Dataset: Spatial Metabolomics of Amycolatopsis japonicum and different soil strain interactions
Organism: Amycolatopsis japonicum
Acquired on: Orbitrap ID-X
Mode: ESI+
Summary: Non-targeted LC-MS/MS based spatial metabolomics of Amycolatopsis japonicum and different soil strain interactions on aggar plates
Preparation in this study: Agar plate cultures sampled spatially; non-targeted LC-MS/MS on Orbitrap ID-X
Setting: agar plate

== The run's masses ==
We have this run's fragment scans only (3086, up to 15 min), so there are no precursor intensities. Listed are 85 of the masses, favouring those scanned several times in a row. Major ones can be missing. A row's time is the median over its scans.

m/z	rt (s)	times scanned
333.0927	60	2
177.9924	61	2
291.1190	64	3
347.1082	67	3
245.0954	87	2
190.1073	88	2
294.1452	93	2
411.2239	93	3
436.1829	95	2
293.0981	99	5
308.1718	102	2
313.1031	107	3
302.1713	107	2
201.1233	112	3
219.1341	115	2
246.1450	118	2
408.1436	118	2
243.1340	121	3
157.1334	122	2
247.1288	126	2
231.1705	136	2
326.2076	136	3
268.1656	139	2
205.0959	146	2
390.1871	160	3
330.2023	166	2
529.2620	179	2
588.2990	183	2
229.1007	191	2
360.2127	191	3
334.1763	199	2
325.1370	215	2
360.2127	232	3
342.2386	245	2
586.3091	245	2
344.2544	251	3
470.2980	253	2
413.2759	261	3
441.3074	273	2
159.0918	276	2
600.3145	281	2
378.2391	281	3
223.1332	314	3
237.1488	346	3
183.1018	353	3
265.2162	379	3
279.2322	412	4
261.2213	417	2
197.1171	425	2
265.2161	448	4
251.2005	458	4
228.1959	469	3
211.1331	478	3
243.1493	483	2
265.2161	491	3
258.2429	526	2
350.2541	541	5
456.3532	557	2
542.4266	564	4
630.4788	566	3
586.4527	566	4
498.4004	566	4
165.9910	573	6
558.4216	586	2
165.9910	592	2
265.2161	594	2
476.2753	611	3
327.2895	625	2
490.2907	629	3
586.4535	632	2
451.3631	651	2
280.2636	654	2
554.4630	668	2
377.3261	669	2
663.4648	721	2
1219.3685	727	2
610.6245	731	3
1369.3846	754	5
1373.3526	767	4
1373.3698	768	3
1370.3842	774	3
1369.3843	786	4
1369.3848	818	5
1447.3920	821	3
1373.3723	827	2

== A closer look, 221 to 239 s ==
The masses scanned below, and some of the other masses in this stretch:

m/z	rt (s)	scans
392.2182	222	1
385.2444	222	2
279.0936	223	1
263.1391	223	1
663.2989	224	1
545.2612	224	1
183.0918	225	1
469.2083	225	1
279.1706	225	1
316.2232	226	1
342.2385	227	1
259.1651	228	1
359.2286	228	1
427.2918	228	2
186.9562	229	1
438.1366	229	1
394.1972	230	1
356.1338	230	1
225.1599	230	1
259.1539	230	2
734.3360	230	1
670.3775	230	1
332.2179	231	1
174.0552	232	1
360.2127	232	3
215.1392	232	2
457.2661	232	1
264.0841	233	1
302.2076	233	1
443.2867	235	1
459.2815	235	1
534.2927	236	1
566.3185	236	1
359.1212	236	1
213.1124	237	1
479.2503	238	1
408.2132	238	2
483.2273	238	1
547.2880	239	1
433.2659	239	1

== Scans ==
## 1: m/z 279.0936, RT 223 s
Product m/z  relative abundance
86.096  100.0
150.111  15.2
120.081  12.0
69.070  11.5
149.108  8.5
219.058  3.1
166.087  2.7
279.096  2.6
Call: Fragments with one fitting formula: 120.081 C8H10N+, 86.096 C5H12N+, 69.070 C5H9+. Possible markers: 86.096 (leucine or isoleucine immonium). Formula candidates: C8H15N4O7+ 0.20.

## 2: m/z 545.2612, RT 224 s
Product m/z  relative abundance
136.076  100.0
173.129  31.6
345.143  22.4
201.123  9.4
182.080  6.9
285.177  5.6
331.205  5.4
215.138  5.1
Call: [M+H]+ of C27H36N4O8; a weak lead is CCC(C)C(N)C(=O)NC(Cc1ccc(O)cc1)C(=O)NC(CO)C(=O)NC(Cc1ccc(O)cc1)C(=O)O or something close to it. Estimated probability 0.52. Likely class: Polypeptides.
Peak formulas, by exact mass: 136.076 = C8H10NO+ | 173.129 = C8H17N2O2+ | 182.080 = C9H12NO3+ | 201.123 = C9H17N2O3+ | 215.138 = C10H19N2O3+ | 285.177 = C9H25N4O6+ | 331.205 = C24H27O+ | 345.143 = C18H21N2O5+

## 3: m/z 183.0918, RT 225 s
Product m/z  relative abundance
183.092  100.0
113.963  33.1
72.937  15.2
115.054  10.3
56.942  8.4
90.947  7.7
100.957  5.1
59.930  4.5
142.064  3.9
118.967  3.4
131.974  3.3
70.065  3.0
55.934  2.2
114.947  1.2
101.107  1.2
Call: Tentative composition C12H11N2+. This spectrum alone may not be enough to confirm it.

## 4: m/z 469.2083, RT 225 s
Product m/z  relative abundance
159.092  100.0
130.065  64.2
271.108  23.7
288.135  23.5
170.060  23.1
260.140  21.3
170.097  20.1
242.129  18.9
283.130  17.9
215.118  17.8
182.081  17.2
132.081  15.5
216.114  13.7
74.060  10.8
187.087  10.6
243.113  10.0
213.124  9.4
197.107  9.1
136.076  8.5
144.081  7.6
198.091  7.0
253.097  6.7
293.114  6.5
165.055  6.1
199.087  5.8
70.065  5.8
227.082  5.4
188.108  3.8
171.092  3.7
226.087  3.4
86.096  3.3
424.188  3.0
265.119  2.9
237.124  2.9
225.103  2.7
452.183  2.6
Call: Likely CC(O)C(NC(=O)C(N)Cc1c[nH]c2ccccc12)C(=O)NC(Cc1ccc(O)cc1)C(=O)O or a close isomer (C24H28N4O6, [M+H]+). Estimated probability 0.75. Likely class: Polypeptides.
Peak formulas, by exact mass: 70.065 = C4H8N+ | 74.060 = C3H8NO+ | 130.065 = C9H8N+ | 132.081 = C9H10N+ | 136.076 = C8H10NO+ | 144.081 = C10H10N+ | 159.092 = C10H11N2+ | 165.055 = C9H9O3+ | 170.060 = C11H8NO+ | 170.097 = C12H12N+ | 182.081 = C9H12NO3+ | 187.087 = C11H11N2O+ | 197.107 = C13H13N2+ | 198.091 = C13H12NO+ | 199.087 = C12H11N2O+ | 213.124 = C10H17N2O3+ | 215.118 = C13H15N2O+ | 216.114 = C12H14N3O+ | 227.082 = C13H11N2O2+ | 242.129 = C14H16N3O+ | 243.113 = C14H15N2O2+ | 253.097 = C15H13N2O2+ | 260.140 = C14H18N3O2+ | 271.108 = C15H15N2O3+ | 288.135 = C17H20O4+•

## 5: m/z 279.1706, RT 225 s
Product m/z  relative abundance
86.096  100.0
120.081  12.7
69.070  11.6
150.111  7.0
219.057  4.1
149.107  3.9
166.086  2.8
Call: Likely H-Leu-Phe-OH, CC(C)CC(N)C(=O)NC(Cc1ccccc1)C(=O)O or a close isomer (C15H22N2O3, [M+H]+). Estimated probability 0.72. Likely class: Carboxylic acids and derivatives.
Peak formulas, by exact mass: 69.070 = C5H9+ | 86.096 = C5H12N+ | 120.081 = C8H10N+
Chance of each structure for C15H22N2O3 [M+H]+: H-Leu-Phe-OH, CC(C)CC(N)C(=O)NC(Cc1ccccc1)C(=O)O: 38% | H-Ile-Phe, CCC(C)C(N)C(=O)NC(Cc1ccccc1)C(=O)O: 6% | other: 56%

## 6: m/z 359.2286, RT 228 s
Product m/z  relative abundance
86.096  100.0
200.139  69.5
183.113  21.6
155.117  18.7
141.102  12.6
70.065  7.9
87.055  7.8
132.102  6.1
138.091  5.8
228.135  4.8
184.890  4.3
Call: [M+H]+ of C16H30N4O5; a weak lead is Asn-Ile-Leu, CCC(C)C(NC(=O)C(N)CC(N)=O)C(=O)NC(CC(C)C)C(=O)O or something close to it. Estimated probability 0.52. Likely class: Polypeptides.
Peak formulas, by exact mass: 70.065 = C4H8N+ | 86.096 = C5H12N+ | 87.055 = C3H7N2O+ | 132.102 = C6H14NO2+ | 138.091 = C8H12NO+ | 141.102 = C7H13N2O+ | 155.117 = C8H15N2O+ | 183.113 = C9H15N2O2+ | 200.139 = C9H18N3O2+

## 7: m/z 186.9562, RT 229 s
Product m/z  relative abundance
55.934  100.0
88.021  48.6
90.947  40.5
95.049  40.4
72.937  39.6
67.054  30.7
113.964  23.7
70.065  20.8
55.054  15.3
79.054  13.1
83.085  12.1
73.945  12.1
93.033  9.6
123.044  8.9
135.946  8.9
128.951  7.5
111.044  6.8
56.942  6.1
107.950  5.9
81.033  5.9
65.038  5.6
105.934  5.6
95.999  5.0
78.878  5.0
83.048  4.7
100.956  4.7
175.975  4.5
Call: Reads as inorganic or metal-containing ion. Estimated probability 0.80.

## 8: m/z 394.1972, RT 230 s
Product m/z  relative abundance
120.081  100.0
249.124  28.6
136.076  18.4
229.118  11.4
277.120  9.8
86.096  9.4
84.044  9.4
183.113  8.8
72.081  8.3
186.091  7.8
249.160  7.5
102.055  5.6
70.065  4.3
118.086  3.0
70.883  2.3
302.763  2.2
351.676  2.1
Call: C19H28N3O6+; most likely C19H27N3O6 as [M+H]+. No structure assigned. Estimated probability 1.00.
Peak formulas, by exact mass: 70.065 = C4H8N+ | 72.081 = C4H10N+ | 84.044 = C4H6NO+ | 86.096 = C5H12N+ | 102.055 = C4H8NO2+ | 120.081 = C8H10N+ | 136.076 = C8H10NO+ | 183.113 = C9H15N2O2+ | 186.091 = C12H12NO+ | 229.118 = C10H17N2O4+ | 249.124 = C13H17N2O3+ | 249.160 = C14H21N2O2+
Chance of each structure for C19H27N3O6 [M+H]+: Phe-Glu-Val, CC(C)C(NC(=O)C(CCC(=O)O)NC(=O)C(N)Cc1ccccc1)C(=O)O: 24% | Glu-Phe-Val, CC(C)C(NC(=O)C(Cc1ccccc1)NC(=O)C(N)CCC(=O)O)C(=O)O: 8% | other: 68%

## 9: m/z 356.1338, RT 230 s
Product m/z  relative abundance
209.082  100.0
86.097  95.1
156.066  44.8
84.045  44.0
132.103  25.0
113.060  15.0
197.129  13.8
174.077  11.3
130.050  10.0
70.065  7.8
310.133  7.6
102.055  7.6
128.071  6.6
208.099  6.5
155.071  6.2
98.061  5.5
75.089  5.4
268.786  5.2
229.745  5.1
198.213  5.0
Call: C16H22NO8+; most likely C16H21NO8 as [M+H]+. No structure assigned. Estimated probability 0.92. Likely class: Carboxylic acids and derivatives. This scan alone may not settle the call.
Peak formulas, by exact mass: 70.065 = C4H8N+ | 84.045 = C4H6NO+ | 86.097 = C5H12N+ | 102.055 = C4H8NO2+ | 113.060 = C6H9O2+ | 128.071 = C6H10NO2+ | 130.050 = C5H8NO3+ | 132.103 = C6H14NO2+ | 209.082 = C14H11NO+•

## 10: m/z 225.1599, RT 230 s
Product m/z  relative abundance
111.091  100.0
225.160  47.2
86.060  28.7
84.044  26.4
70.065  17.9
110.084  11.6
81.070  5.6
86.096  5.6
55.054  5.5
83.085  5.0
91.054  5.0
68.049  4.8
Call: Tentative composition C12H21N2O2+. This spectrum alone may not be enough to confirm it. Estimated probability 0.84.
Peak formulas, by exact mass: 55.054 = C4H7+ | 68.049 = C4H6N+ | 70.065 = C4H8N+ | 81.070 = C6H9+ | 83.085 = C6H11+ | 84.044 = C4H6NO+ | 86.060 = C4H8NO+ | 86.096 = C5H12N+ | 91.054 = C7H7+ | 111.091 = C6H11N2+ | 225.160 = C12H21N2O2+ precursor

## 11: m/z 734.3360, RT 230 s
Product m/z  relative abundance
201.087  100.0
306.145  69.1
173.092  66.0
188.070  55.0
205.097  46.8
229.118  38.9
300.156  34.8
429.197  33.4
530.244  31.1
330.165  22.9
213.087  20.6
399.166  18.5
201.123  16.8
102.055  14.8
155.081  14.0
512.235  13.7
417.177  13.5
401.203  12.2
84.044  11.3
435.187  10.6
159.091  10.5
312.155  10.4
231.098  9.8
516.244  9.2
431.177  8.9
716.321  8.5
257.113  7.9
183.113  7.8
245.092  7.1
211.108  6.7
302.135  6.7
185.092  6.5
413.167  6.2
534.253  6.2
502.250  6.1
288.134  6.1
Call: Fragments with one fitting formula: 173.092 C7H13N2O3+, 159.091 C10H11N2+, 155.081 C7H11N2O2+, 102.055 C4H8NO2+, 84.044 C4H6NO+.

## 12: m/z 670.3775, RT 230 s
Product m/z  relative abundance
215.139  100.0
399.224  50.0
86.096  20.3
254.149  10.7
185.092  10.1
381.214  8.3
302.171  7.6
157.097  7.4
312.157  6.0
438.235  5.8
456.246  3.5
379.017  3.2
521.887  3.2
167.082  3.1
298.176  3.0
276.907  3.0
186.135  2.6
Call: Fragments with one fitting formula: 157.097 C7H13N2O2+, 86.096 C5H12N+. Possible markers: 86.096 (leucine or isoleucine immonium).

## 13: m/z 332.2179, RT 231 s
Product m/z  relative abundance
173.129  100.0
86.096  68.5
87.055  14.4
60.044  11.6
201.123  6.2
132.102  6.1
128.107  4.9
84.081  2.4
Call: C15H30N3O5+; most likely C15H29N3O5 as [M+H]+. No structure assigned. Estimated probability 0.99. Likely class: Carboxylic acids and derivatives.
Peak formulas, by exact mass: 60.044 = C2H6NO+ | 86.096 = C5H12N+ | 87.055 = C3H7N2O+ | 128.107 = C7H14NO+ | 132.102 = C6H14NO2+ | 173.129 = C8H17N2O2+ | 201.123 = C9H17N2O3+
Chance of each structure for C15H29N3O5 [M+H]+: Ser-Ile-Ile, CCC(C)C(NC(=O)C(NC(=O)C(N)CO)C(C)CC)C(=O)O: 16% | Ser-Ile-Leu, CCC(C)C(NC(=O)C(N)CO)C(=O)NC(CC(C)C)C(=O)O: 10% | Ser-Leu-Leu, CC(C)CC(NC(=O)C(CC(C)C)NC(=O)C(N)CO)C(=O)O: 4% | Ser-Leu-Ile, CCC(C)C(NC(=O)C(CC(C)C)NC(=O)C(N)CO)C(=O)O: 4% | other: 66%

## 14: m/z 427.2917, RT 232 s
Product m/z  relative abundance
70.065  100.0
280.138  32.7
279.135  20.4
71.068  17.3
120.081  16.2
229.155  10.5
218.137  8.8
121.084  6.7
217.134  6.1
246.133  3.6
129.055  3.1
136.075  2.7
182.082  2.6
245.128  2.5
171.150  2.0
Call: C21H39N4O5+; most likely C21H38N4O5 as [M+H]+. No structure assigned. Estimated probability 0.87. Likely class: Polypeptides. This scan alone may not settle the call.
Peak formulas, by exact mass: 70.065 = C4H8N+ | 120.081 = C8H10N+ | 217.134 = C13H17N2O+ | 229.155 = C11H21N2O3+
Chance of each structure for C21H38N4O5 [M+H]+: CC(C)CC(NC(=O)C(N)C(C)C)C(=O)N1CCCC1C(=O)NC(C(=O)O)C(C)C: 12% | CCC(C)C(NC(=O)C(N)C(C)C)C(=O)N1CCCC1C(=O)NC(C(=O)O)C(C)C (in silico): 5% | other: 83%

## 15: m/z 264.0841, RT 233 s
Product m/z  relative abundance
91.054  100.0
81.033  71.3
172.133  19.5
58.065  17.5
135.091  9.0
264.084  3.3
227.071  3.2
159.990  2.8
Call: Fragments with one fitting formula: 91.054 C7H7+, 81.033 C5H5O+, 58.065 C3H8N+. Possible markers: 91.054 (benzyl or tropylium). Formula candidates: C6H19NO8P+ 0.35.

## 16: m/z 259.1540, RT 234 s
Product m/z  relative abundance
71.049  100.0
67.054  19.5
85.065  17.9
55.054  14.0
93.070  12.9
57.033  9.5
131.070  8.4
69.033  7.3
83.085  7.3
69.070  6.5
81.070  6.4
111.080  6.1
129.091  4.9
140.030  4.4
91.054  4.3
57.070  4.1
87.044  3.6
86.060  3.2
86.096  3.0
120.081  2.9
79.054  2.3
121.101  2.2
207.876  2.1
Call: C13H23O5+; most likely C13H22O5 as [M+H]+. No structure assigned. Estimated probability 0.83.
Peak formulas, by exact mass: 55.054 = C4H7+ | 57.033 = C3H5O+ | 57.070 = C4H9+ | 67.054 = C5H7+ | 69.033 = C4H5O+ | 69.070 = C5H9+ | 71.049 = C4H7O+ | 81.070 = C6H9+ | 83.085 = C6H11+ | 85.065 = C5H9O+ | 91.054 = C7H7+ | 93.070 = C7H9+ | 111.080 = C7H11O+ | 129.091 = C7H13O2+ | 131.070 = C6H11O3+

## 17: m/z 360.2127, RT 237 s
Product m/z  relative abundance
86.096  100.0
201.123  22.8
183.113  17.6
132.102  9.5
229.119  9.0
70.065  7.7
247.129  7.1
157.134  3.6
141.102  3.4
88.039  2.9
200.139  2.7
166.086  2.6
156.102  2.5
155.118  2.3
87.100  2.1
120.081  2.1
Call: C16H30N3O6+; most likely C16H29N3O6 as [M+H]+. No structure assigned. Estimated probability 0.99.
Peak formulas, by exact mass: 70.065 = C4H8N+ | 86.096 = C5H12N+ | 132.102 = C6H14NO2+ | 183.113 = C9H15N2O2+ | 201.123 = C9H17N2O3+ | 229.119 = C10H17N2O4+ | 247.129 = C10H19N2O5+
Chance of each structure for C16H29N3O6 [M+H]+: Ile-Asp-Ile, CCC(C)C(N)C(=O)NC(CC(=O)O)C(=O)NC(C(=O)O)C(C)CC: 13% | Leu-Asp-Ile, CCC(C)C(NC(=O)C(CC(=O)O)NC(=O)C(N)CC(C)C)C(=O)O: 8% | Ile-Asp-Leu, CCC(C)C(N)C(=O)NC(CC(=O)O)C(=O)NC(CC(C)C)C(=O)O: 6% | Leu-Asp-Leu, CC(C)CC(N)C(=O)NC(CC(=O)O)C(=O)NC(CC(C)C)C(=O)O: 6% | other: 67%

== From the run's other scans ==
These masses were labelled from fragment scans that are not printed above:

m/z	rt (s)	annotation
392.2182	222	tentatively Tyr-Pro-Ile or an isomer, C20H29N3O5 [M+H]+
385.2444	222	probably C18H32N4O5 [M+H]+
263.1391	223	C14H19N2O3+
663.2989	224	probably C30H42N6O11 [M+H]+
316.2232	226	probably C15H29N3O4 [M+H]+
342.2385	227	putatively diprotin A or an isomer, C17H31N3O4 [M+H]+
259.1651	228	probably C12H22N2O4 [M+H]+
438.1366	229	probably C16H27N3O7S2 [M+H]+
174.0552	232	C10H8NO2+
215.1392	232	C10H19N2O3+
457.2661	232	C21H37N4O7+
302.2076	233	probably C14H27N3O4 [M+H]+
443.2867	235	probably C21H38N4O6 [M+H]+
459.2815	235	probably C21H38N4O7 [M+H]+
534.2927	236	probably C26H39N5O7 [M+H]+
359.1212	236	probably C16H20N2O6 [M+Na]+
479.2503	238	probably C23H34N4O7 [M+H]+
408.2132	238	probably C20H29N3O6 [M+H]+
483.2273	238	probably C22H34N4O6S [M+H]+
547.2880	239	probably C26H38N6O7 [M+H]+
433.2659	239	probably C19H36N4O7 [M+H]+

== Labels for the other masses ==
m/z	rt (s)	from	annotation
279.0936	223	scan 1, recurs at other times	unlabelled (perhaps background, or a peak's tail)
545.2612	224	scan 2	tentatively CCC(C)C(N)C(=O)NC(Cc1ccc(O)cc1)C(=O)NC(CO)C(=O)NC(Cc1ccc(O)cc1)C(=O)O or an isomer, C27H36N4O8 [M+H]+
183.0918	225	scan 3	tentatively C12H11N2+
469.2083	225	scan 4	likely CC(O)C(NC(=O)C(N)Cc1c[nH]c2ccccc12)C(=O)NC(Cc1ccc(O)cc1)C(=O)O or an isomer, C24H28N4O6 [M+H]+
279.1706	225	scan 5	likely H-Leu-Phe-OH or an isomer, C15H22N2O3 [M+H]+
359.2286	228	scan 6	tentatively Asn-Ile-Leu or an isomer, C16H30N4O5 [M+H]+
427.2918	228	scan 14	probably C21H38N4O5 [M+H]+
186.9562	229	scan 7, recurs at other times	probably an inorganic or metal-containing ion (perhaps background, or a peak's tail)
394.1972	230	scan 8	probably C19H27N3O6 [M+H]+
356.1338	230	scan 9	probably C16H21NO8 [M+H]+
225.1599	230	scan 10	tentatively C12H21N2O2+
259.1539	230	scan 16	probably C13H22O5 [M+H]+
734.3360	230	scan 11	unlabelled
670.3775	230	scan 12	unlabelled
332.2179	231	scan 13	probably C15H29N3O5 [M+H]+
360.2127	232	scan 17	probably C16H29N3O6 [M+H]+
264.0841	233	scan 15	unlabelled
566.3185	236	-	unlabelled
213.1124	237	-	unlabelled